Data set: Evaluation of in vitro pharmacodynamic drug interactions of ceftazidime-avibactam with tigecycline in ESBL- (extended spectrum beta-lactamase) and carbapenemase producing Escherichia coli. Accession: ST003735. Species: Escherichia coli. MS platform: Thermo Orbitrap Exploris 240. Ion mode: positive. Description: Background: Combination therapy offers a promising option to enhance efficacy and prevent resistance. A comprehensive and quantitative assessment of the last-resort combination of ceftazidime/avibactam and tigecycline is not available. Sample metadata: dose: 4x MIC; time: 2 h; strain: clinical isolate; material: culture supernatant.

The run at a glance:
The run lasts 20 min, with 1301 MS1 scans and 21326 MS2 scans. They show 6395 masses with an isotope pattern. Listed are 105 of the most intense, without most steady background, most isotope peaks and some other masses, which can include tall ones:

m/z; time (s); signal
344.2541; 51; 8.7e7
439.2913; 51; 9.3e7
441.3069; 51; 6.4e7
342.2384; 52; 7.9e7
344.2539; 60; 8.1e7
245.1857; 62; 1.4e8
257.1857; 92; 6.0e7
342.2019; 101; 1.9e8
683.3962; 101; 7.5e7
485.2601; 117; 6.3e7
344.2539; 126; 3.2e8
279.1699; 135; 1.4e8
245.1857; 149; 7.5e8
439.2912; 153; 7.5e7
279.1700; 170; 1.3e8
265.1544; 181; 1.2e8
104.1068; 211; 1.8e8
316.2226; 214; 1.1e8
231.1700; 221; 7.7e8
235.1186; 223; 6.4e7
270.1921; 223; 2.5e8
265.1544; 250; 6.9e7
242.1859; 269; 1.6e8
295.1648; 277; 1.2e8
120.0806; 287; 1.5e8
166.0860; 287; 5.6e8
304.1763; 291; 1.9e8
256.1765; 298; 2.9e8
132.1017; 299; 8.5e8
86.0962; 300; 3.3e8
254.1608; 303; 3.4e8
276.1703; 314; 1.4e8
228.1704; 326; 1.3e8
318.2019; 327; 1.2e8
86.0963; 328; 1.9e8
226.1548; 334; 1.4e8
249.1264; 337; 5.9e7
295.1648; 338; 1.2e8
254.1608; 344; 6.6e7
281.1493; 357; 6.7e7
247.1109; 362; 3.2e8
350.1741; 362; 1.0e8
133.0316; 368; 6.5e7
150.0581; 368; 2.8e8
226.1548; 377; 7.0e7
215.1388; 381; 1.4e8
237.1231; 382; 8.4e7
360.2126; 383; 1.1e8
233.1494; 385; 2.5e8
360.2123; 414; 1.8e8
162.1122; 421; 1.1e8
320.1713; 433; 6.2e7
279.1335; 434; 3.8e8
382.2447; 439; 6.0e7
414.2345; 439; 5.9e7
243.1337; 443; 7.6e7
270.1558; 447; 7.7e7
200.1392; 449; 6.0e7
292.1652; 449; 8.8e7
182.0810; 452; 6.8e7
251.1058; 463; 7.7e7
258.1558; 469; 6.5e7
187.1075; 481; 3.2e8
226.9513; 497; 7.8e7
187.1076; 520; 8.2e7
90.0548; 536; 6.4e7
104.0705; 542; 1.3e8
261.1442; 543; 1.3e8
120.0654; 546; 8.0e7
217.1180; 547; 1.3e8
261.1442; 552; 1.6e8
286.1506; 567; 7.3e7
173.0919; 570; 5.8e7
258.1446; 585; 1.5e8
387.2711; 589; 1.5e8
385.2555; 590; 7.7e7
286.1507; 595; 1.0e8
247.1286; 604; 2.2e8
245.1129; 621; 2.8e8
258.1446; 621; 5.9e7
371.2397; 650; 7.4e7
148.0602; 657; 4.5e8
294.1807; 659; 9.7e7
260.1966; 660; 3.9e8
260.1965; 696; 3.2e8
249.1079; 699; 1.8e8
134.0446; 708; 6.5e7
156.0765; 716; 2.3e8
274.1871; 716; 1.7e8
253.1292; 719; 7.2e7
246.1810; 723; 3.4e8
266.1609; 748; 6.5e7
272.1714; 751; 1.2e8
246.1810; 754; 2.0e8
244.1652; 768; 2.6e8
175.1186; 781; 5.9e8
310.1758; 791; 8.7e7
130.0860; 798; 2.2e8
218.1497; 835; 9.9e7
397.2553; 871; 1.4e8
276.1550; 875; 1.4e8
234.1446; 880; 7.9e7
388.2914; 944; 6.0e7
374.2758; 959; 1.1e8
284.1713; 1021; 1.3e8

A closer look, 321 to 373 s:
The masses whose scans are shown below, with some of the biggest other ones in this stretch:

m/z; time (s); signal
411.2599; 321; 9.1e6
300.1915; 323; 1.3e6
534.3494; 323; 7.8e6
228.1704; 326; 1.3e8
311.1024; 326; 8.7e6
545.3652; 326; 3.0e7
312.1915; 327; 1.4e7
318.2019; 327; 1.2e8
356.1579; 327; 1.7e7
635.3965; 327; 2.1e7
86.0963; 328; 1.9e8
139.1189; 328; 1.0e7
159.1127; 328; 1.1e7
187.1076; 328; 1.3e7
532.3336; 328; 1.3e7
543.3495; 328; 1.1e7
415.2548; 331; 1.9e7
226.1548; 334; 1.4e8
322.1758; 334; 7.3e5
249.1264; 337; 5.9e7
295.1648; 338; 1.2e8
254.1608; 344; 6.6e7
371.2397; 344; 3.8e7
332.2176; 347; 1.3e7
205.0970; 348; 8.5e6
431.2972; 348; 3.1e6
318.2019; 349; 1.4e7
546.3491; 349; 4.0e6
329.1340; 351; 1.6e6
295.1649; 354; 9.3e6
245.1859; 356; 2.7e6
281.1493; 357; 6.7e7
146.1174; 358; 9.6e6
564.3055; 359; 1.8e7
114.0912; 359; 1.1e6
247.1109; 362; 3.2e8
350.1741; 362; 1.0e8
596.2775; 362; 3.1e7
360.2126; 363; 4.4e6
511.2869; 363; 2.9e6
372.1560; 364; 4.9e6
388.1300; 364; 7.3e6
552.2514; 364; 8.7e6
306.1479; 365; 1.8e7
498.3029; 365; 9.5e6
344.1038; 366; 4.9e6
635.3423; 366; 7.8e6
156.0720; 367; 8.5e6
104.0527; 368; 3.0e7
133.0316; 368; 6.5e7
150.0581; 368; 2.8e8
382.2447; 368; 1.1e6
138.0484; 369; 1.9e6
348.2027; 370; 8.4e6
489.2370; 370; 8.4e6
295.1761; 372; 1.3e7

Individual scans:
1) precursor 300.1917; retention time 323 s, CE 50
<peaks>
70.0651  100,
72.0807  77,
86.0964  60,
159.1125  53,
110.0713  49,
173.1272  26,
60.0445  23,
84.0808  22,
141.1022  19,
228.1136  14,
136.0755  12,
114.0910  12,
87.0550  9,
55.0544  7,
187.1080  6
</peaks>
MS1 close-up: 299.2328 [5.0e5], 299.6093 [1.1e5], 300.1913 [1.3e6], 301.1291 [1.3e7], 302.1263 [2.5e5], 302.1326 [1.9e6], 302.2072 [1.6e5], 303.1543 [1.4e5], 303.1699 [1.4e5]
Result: Best ion formula, uncertain: C14H26N3O4+. (p = 0.79).
Assigned peaks:
- 187.1080 C8H15N2O3+
- 159.1125 C7H15N2O2+
- 141.1022 C7H13N2O+
- 136.0755 C8H10NO+
- 114.0910 C6H12NO+
- 110.0713 C5H8N3+
- 87.0550 C3H7N2O+
- 86.0964 C5H12N+
- 84.0808 C5H10N+
- 72.0807 C4H10N+
- 70.0651 C4H8N+
- 60.0445 C2H6NO+
- 55.0544 C4H7+

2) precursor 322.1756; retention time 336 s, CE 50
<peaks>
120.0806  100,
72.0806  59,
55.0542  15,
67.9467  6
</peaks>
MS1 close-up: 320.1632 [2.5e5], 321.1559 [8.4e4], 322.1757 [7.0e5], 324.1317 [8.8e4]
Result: C16H24N3O4+; most likely C16H23N3O4 as [M+H]+. No structure assigned. (p = 1.00).
Candidates for C16H23N3O4 [M+H]+, with the chance of each:
- Val-Phe-Gly, CC(C)C(N)C(=O)NC(Cc1ccccc1)C(=O)NCC(=O)O (0.12)
- other (0.88)
Assigned peaks:
- 120.0806 C8H10N+
- 72.0806 C4H10N+
- 55.0542 C4H7+

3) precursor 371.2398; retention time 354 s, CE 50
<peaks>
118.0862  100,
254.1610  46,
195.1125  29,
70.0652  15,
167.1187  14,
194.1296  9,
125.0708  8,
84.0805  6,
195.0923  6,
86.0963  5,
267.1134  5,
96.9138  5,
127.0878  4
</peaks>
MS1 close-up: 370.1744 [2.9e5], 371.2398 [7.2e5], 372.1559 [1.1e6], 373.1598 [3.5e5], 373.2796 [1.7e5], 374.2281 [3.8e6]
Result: Low-mass fragments fit 125.0708 C6H9N2O+, 118.0862 C5H12NO2+, 86.0963 C5H12N+, 84.0805 C5H10N+, 70.0652 C4H8N+. Candidate ion formulas, none certain: C16H31N6O4+ 0.22. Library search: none.

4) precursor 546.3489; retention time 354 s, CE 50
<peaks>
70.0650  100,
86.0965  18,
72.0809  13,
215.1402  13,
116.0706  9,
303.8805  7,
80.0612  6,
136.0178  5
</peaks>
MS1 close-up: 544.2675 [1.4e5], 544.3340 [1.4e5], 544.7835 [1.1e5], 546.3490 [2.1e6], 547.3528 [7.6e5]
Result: Low-mass fragments fit 116.0706 C5H10NO2+, 86.0965 C5H12N+, 72.0809 C4H10N+, 70.0650 C4H8N+. No confident formula. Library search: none.

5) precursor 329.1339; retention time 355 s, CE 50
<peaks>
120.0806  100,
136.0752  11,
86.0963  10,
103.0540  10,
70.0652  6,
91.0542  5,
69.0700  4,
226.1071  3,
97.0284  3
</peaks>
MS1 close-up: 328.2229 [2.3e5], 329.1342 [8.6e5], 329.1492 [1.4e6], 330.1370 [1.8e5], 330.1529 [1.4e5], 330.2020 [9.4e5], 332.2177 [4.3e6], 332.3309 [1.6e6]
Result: Best ion formula, uncertain: C12H23N3NaO4S+. The selected precursor is its M+1 isotope peak. (p = 0.53) The spectrum may be mixed.

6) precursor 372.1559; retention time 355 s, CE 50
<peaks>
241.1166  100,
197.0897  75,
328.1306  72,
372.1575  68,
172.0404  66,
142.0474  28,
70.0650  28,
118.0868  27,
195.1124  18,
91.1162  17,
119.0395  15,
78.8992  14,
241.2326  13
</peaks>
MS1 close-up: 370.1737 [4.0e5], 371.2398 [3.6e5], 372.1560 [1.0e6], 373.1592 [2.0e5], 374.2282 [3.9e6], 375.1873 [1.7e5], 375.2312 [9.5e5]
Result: [M+Na]+ of C14H27N3O5S; a weak lead is Thr-Val-Met, CSCCC(NC(=O)C(NC(=O)C(N)C(C)O)C(C)C)C(=O)O or something close to it. (p = 0.57).
Assigned peaks:
- 372.1575 C14H27N3NaO5S+ (precursor)
- 328.1306 C12H23N3NaO4S+ (loss of C2H4O)
- 241.1166 C9H18N2NaO4+
- 197.0897 C7H14N2NaO3+
- 195.1124 C10H15N2O2+
- 172.0404 C5H11NNaO2S+
- 142.0474 C4H9NNaO3+
- 118.0868 C5H12NO2+
- 70.0650 C4H8N+

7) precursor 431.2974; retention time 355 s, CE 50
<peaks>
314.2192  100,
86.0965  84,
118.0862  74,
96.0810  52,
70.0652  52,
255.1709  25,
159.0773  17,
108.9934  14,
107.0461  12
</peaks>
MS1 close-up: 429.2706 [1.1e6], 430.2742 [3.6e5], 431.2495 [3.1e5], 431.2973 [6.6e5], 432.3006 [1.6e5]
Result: Low-mass fragments fit 118.0862 C5H12NO2+, 96.0810 C6H10N+, 86.0965 C5H12N+, 70.0652 C4H8N+. No confident formula. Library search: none.

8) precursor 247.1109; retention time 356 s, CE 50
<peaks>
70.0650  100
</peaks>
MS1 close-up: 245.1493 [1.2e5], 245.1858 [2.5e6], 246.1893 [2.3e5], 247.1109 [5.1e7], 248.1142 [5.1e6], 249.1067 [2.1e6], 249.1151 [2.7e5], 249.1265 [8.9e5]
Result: [M+H]+ of C10H18N2O3S; a weak lead is Methionylproline, CSCCC(N)C(=O)N1CCCC1C(=O)O or something close to it. A better scan would help confirm this. (p = 0.68).
Assigned peaks:
- 70.0650 C4H8N+

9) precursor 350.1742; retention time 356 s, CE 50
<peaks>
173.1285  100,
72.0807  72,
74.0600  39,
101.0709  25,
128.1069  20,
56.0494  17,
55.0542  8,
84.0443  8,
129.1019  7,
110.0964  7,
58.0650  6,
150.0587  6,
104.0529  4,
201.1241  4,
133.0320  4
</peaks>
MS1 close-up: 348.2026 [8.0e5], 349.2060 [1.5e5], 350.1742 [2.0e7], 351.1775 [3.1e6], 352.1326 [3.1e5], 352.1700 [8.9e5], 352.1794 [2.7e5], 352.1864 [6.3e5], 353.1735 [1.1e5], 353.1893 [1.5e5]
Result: Elutes with scan 6, and the two masses fit one molecule, C14H27N3O5S, as [M+Na]+ there and [M+H]+ here. [M+H]+ of C14H27N3O5S; a weak lead is Thr-Val-Met, CSCCC(NC(=O)C(NC(=O)C(N)C(C)O)C(C)C)C(=O)O or something close to it. (p = 0.68).
Assigned peaks:
- 201.1241 C9H17N2O3+
- 173.1285 C8H17N2O2+
- 150.0587 C5H12NO2S+
- 129.1019 C6H13N2O+
- 128.1069 C7H14NO+
- 110.0964 C7H12N+
- 104.0529 C4H10NS+
- 101.0709 C4H9N2O+
- 84.0443 C4H6NO+
- 74.0600 C3H8NO+
- 72.0807 C4H10N+
- 58.0650 C3H8N+
- 56.0494 C3H6N+
- 55.0542 C4H7+

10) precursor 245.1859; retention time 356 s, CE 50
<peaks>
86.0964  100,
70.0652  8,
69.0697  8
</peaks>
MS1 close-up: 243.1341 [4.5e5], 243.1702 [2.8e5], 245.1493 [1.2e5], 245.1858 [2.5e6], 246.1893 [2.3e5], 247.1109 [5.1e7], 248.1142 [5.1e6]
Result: [M+H]+ of C12H24N2O3; a weak lead is H-Leu-Ile-OH, CCC(C)C(NC(=O)C(N)CC(C)C)C(=O)O or something close to it. (p = 0.58). Likely class: Carboxylic acids and derivatives.
Assigned peaks:
- 86.0964 C5H12N+
- 70.0652 C4H8N+
- 69.0697 C5H9+

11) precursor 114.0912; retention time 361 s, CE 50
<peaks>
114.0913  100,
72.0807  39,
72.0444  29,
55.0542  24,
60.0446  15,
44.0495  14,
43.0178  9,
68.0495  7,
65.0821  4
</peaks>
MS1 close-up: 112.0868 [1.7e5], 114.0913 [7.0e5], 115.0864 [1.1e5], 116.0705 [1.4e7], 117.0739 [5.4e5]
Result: The ion is C6H12NO+. (p = 1.00).
Assigned peaks:
- 114.0913 C6H12NO+ (precursor)
- 72.0807 C4H10N+ (loss of C2H2O)
- 72.0444 C3H6NO+ (loss of C3H6)
- 68.0495 C4H6N+ (loss of C2H6O)
- 60.0446 C2H6NO+ (loss of C4H6)
- 55.0542 C4H7+ (loss of C2H5NO)
- 44.0495 C2H6N+ (loss of C4H6O)
- 43.0178 C2H3O+ (loss of C4H9N)

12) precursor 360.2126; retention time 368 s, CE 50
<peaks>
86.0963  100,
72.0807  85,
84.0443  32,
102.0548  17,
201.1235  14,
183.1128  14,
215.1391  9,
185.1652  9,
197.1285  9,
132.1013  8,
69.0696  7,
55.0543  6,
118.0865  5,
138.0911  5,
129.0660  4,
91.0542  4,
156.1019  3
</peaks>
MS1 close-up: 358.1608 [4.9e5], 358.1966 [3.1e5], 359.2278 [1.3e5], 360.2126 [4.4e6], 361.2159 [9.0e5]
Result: [M+H]+ of C16H29N3O6; a weak lead is Glu-Val-Leu, CC(C)CC(NC(=O)C(NC(=O)C(N)CCC(=O)O)C(C)C)C(=O)O or something close to it. (p = 0.52).
Assigned peaks:
- 215.1391 C10H19N2O3+
- 201.1235 C9H17N2O3+
- 197.1285 C10H17N2O2+
- 185.1652 C10H21N2O+
- 183.1128 C9H15N2O2+
- 138.0911 C8H12NO+
- 132.1013 C6H14NO2+
- 118.0865 C5H12NO2+
- 102.0548 C4H8NO2+
- 86.0963 C5H12N+
- 84.0443 C4H6NO+
- 72.0807 C4H10N+
- 69.0696 C5H9+
- 55.0543 C4H7+

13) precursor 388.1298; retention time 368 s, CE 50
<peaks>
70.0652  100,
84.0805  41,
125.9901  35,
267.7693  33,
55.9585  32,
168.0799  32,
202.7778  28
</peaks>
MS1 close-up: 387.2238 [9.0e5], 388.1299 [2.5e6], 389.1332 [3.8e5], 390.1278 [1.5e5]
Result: This mass peaks at the same time as that of scan 6, and together they fit one molecule, C14H27N3O5S, as [M+Na]+ there and [M+K]+ here. [M+K]+ of C14H27N3O5S; a weak lead is Thr-Val-Met, CSCCC(NC(=O)C(NC(=O)C(N)C(C)O)C(C)C)C(=O)O or something close to it. (p = 0.62). Likely class: Carboxylic acids and derivatives. Another ion of the same compound would help confirm this.
Assigned peaks:
- 84.0805 C5H10N+
- 70.0652 C4H8N+

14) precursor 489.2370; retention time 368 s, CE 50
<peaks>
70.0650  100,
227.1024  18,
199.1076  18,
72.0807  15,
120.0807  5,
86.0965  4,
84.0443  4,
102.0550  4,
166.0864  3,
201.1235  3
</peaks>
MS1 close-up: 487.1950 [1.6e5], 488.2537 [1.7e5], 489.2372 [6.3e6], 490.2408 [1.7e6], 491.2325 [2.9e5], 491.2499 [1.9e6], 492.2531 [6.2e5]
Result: Best ion formula, uncertain: C21H37N4O7S+. (p = 0.81).
Assigned peaks:
- 227.1024 C10H15N2O4+
- 199.1076 C9H15N2O3+
- 120.0807 C8H10N+
- 86.0965 C5H12N+
- 72.0807 C4H10N+
- 70.0650 C4H8N+

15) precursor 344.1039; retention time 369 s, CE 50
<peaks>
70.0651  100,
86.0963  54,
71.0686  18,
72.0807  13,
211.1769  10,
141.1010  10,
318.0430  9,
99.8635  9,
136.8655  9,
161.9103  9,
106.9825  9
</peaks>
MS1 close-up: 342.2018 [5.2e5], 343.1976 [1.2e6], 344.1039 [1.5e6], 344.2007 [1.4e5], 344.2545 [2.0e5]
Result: C12H23KN3O4S+; most likely C12H23N3O4S as [M+K]+. No structure assigned. Another ion of the same compound would help confirm this. (p = 0.77).
Assigned peaks:
- 86.0963 C5H12N+
- 72.0807 C4H10N+
- 70.0651 C4H8N+

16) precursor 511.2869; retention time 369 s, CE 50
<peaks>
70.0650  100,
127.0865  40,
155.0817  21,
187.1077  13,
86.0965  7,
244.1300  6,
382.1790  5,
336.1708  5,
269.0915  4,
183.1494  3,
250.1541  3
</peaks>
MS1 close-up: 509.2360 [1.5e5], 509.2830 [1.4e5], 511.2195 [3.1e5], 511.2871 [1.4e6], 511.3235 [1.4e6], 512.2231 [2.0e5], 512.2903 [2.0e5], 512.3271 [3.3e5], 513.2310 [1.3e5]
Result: Best ion formula, uncertain: C23H39N6O7+. (p = 0.58) The spectrum may be mixed.
Candidates for C23H38N6O7 [M+H]+, with the chance of each:
- CC(C)CC(NC(=O)C1CCCN1C(=O)CN)C(=O)NCC(=O)N1CCCC1C(=O)NC(C)C(=O)O (in silico) (0.10)
- other (0.90)
Assigned peaks:
- 336.1708 C20H22N3O2+
- 187.1077 C8H15N2O3+
- 155.0817 C7H11N2O2+
- 127.0865 C6H11N2O+
- 86.0965 C5H12N+
- 70.0650 C4H8N+

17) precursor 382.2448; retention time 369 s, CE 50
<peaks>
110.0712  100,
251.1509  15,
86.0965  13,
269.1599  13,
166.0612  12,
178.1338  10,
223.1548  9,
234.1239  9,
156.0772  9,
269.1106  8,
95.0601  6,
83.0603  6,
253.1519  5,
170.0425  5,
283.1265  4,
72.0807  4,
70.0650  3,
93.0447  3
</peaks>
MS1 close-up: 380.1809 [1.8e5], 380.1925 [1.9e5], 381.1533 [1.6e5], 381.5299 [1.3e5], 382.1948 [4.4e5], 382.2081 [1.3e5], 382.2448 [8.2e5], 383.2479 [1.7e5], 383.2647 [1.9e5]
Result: C18H32N5O4+; most likely C18H31N5O4 as [M+H]+. No structure assigned. (p = 0.99).
Candidates for C18H31N5O4 [M+H]+, with the chance of each:
- CC(C)CC(N)C(=O)NC(Cc1cnc[nH]1)C(=O)NC(CC(C)C)C(=O)O (0.15)
- CCC(C)C(NC(=O)C(Cc1cnc[nH]1)NC(=O)C(N)CC(C)C)C(=O)O (0.09)
- CCC(C)C(N)C(=O)NC(Cc1cnc[nH]1)C(=O)NC(CC(C)C)C(=O)O (0.05)
- CCC(C)C(N)C(=O)NC(Cc1cnc[nH]1)C(=O)NC(C(=O)O)C(C)CC (0.04)
- other (0.67)
Assigned peaks:
- 269.1599 C12H21N4O3+
- 251.1509 C12H19N4O2+
- 234.1239 C12H16N3O2+
- 223.1548 C11H19N4O+
- 178.1338 C10H16N3+
- 166.0612 C7H8N3O2+
- 156.0772 C6H10N3O2+
- 110.0712 C5H8N3+
- 95.0601 C5H7N2+
- 86.0965 C5H12N+
- 83.0603 C4H7N2+

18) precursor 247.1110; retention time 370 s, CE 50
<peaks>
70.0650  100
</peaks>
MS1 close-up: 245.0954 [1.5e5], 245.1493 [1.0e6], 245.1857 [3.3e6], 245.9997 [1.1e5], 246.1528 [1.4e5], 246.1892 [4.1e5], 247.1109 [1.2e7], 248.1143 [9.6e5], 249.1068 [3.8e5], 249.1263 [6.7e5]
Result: [M+H]+ of C10H18N2O3S; probably Methionylproline, CSCCC(N)C(=O)N1CCCC1C(=O)O or a near isomer. (p = 0.72). Likely class: Carboxylic acids and derivatives.
Assigned peaks:
- 70.0650 C4H8N+

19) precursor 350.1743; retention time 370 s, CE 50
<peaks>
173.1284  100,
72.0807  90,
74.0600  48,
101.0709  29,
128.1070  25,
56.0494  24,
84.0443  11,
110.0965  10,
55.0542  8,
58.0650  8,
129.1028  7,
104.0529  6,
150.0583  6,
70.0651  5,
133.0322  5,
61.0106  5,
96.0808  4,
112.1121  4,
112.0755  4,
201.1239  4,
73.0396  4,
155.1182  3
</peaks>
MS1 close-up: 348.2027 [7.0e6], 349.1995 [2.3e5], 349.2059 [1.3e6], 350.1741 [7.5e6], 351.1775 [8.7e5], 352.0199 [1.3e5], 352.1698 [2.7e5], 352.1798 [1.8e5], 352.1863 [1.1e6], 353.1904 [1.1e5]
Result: This mass peaks at the same time as that of scan 6, and together they fit one molecule, C14H27N3O5S, as [M+Na]+ there and [M+H]+ here. [M+H]+ of C14H27N3O5S; a weak lead is Thr-Val-Met, CSCCC(NC(=O)C(NC(=O)C(N)C(C)O)C(C)C)C(=O)O or something close to it. (p = 0.68).
Assigned peaks:
- 173.1284 C8H17N2O2+
- 150.0583 C5H12NO2S+
- 133.0322 C5H9O2S+
- 129.1028 C6H13N2O+
- 128.1070 C7H14NO+
- 110.0965 C7H12N+
- 104.0529 C4H10NS+
- 101.0709 C4H9N2O+
- 96.0808 C6H10N+
- 84.0443 C4H6NO+
- 74.0600 C3H8NO+
- 72.0807 C4H10N+
- 70.0651 C4H8N+
- 61.0106 C2H5S+
- 58.0650 C3H8N+
- 56.0494 C3H6N+
- 55.0542 C4H7+

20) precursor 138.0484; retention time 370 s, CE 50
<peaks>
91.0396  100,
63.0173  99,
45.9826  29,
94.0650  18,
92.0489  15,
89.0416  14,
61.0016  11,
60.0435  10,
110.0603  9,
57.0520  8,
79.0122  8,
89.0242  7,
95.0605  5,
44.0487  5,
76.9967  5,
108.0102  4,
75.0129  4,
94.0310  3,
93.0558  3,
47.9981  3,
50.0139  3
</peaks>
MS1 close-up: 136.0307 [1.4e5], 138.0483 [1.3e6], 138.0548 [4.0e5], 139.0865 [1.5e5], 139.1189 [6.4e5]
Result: Neutral losses: C2H5NO2 to 63.0173. No confident formula. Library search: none.

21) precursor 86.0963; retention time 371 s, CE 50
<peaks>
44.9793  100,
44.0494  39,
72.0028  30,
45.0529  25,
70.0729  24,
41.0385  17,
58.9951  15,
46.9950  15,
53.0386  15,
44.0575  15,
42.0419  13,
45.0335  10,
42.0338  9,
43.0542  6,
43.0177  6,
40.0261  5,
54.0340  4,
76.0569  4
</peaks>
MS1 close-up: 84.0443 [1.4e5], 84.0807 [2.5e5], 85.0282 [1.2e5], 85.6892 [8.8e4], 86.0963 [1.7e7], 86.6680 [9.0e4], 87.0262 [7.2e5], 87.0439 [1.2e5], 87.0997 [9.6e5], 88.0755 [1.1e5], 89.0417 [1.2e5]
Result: The ion is C5H12N+. A better scan would help confirm this. Much of the strong signal is not assigned to this ion.

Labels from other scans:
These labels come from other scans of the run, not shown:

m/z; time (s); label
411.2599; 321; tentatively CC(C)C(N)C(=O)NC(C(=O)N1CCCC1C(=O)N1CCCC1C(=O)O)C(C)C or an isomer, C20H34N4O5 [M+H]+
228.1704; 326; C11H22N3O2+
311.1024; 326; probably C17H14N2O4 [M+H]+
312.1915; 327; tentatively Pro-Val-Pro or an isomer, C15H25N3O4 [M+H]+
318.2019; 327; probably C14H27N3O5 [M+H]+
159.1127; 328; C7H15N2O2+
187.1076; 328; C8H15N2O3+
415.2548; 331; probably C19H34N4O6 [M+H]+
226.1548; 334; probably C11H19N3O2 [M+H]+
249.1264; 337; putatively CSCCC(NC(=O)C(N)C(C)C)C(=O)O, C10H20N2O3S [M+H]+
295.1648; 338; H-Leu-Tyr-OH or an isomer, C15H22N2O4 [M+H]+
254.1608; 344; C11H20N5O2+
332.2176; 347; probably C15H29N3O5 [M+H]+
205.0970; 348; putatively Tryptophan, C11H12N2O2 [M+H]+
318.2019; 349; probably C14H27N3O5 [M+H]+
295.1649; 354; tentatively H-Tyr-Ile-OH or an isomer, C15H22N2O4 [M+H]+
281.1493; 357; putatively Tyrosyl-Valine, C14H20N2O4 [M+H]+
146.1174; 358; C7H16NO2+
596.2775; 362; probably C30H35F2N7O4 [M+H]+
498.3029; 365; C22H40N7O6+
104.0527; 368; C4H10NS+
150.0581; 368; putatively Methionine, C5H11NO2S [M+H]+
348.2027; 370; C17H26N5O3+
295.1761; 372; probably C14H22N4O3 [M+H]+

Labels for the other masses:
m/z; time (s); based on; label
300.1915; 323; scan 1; tentatively C14H26N3O4+
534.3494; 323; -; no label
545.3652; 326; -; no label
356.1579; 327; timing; probably [M+K]+ of the molecule that gives 318.2019 (C14H27N3O5)
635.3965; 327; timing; probably [2M+H]+ of the molecule that gives 318.2019 (C14H27N3O5)
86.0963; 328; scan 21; probably C5H12N+ (the spectrum may be mixed)
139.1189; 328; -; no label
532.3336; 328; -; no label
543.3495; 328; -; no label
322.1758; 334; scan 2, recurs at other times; probably C16H23N3O4 [M+H]+ (perhaps background, or a peak's tail)
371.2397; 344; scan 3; no label
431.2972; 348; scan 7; no label
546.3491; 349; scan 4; no label
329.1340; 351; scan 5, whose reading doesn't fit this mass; no label
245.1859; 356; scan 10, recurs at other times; tentatively H-Leu-Ile-OH or an isomer, C12H24N2O3 [M+H]+ (perhaps background, or a peak's tail)
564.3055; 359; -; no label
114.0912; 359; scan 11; C6H12NO+
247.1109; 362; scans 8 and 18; likely Methionylproline or an isomer, C10H18N2O3S [M+H]+
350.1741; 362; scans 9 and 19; tentatively Thr-Val-Met or an isomer, C14H27N3O5S [M+H]+
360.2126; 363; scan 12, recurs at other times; tentatively Glu-Val-Leu or an isomer, C16H29N3O6 [M+H]+ (perhaps background, or a peak's tail)
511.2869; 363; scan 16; tentatively C23H39N6O7+ (the spectrum may be mixed)
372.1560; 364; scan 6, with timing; probably [M+Na]+ of the molecule that gives 350.1741 (tentatively Thr-Val-Met or an isomer)
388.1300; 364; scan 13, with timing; probably [M+K]+ of the molecule that gives 350.1741 (tentatively Thr-Val-Met or an isomer)
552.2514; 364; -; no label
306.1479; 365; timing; probably [M+H]+ of the molecule that gives 344.1038 (C12H23N3O4S)
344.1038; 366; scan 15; probably C12H23N3O4S [M+K]+
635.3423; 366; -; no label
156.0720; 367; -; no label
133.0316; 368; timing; probably [M+H-NH3]+ of the molecule that gives 150.0581 (putatively Methionine)
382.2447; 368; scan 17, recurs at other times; probably C18H31N5O4 [M+H]+ (perhaps background, or a peak's tail)
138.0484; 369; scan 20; no label
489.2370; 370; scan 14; tentatively C21H37N4O7S+

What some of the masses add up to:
- At 327 s, 3 masses probably come from one molecule, C14H27N3O5: 318.2019 [M+H]+, 356.1579 [M+K]+ and 635.3965 [2M+H]+.
- At 362 s, 3 masses probably come from one molecule, tentatively Thr-Val-Met or an isomer (C14H27N3O5S): 350.1741 [M+H]+, 372.1560 [M+Na]+ and 388.1300 [M+K]+.
- At 366 s, 2 masses probably come from one molecule, C12H23N3O4S: 344.1038 [M+K]+ and 306.1479 [M+H]+.
- At 368 s, 2 masses probably come from one molecule, putatively Methionine (C5H11NO2S): 150.0581 [M+H]+ and 133.0316 [M+H-NH3]+.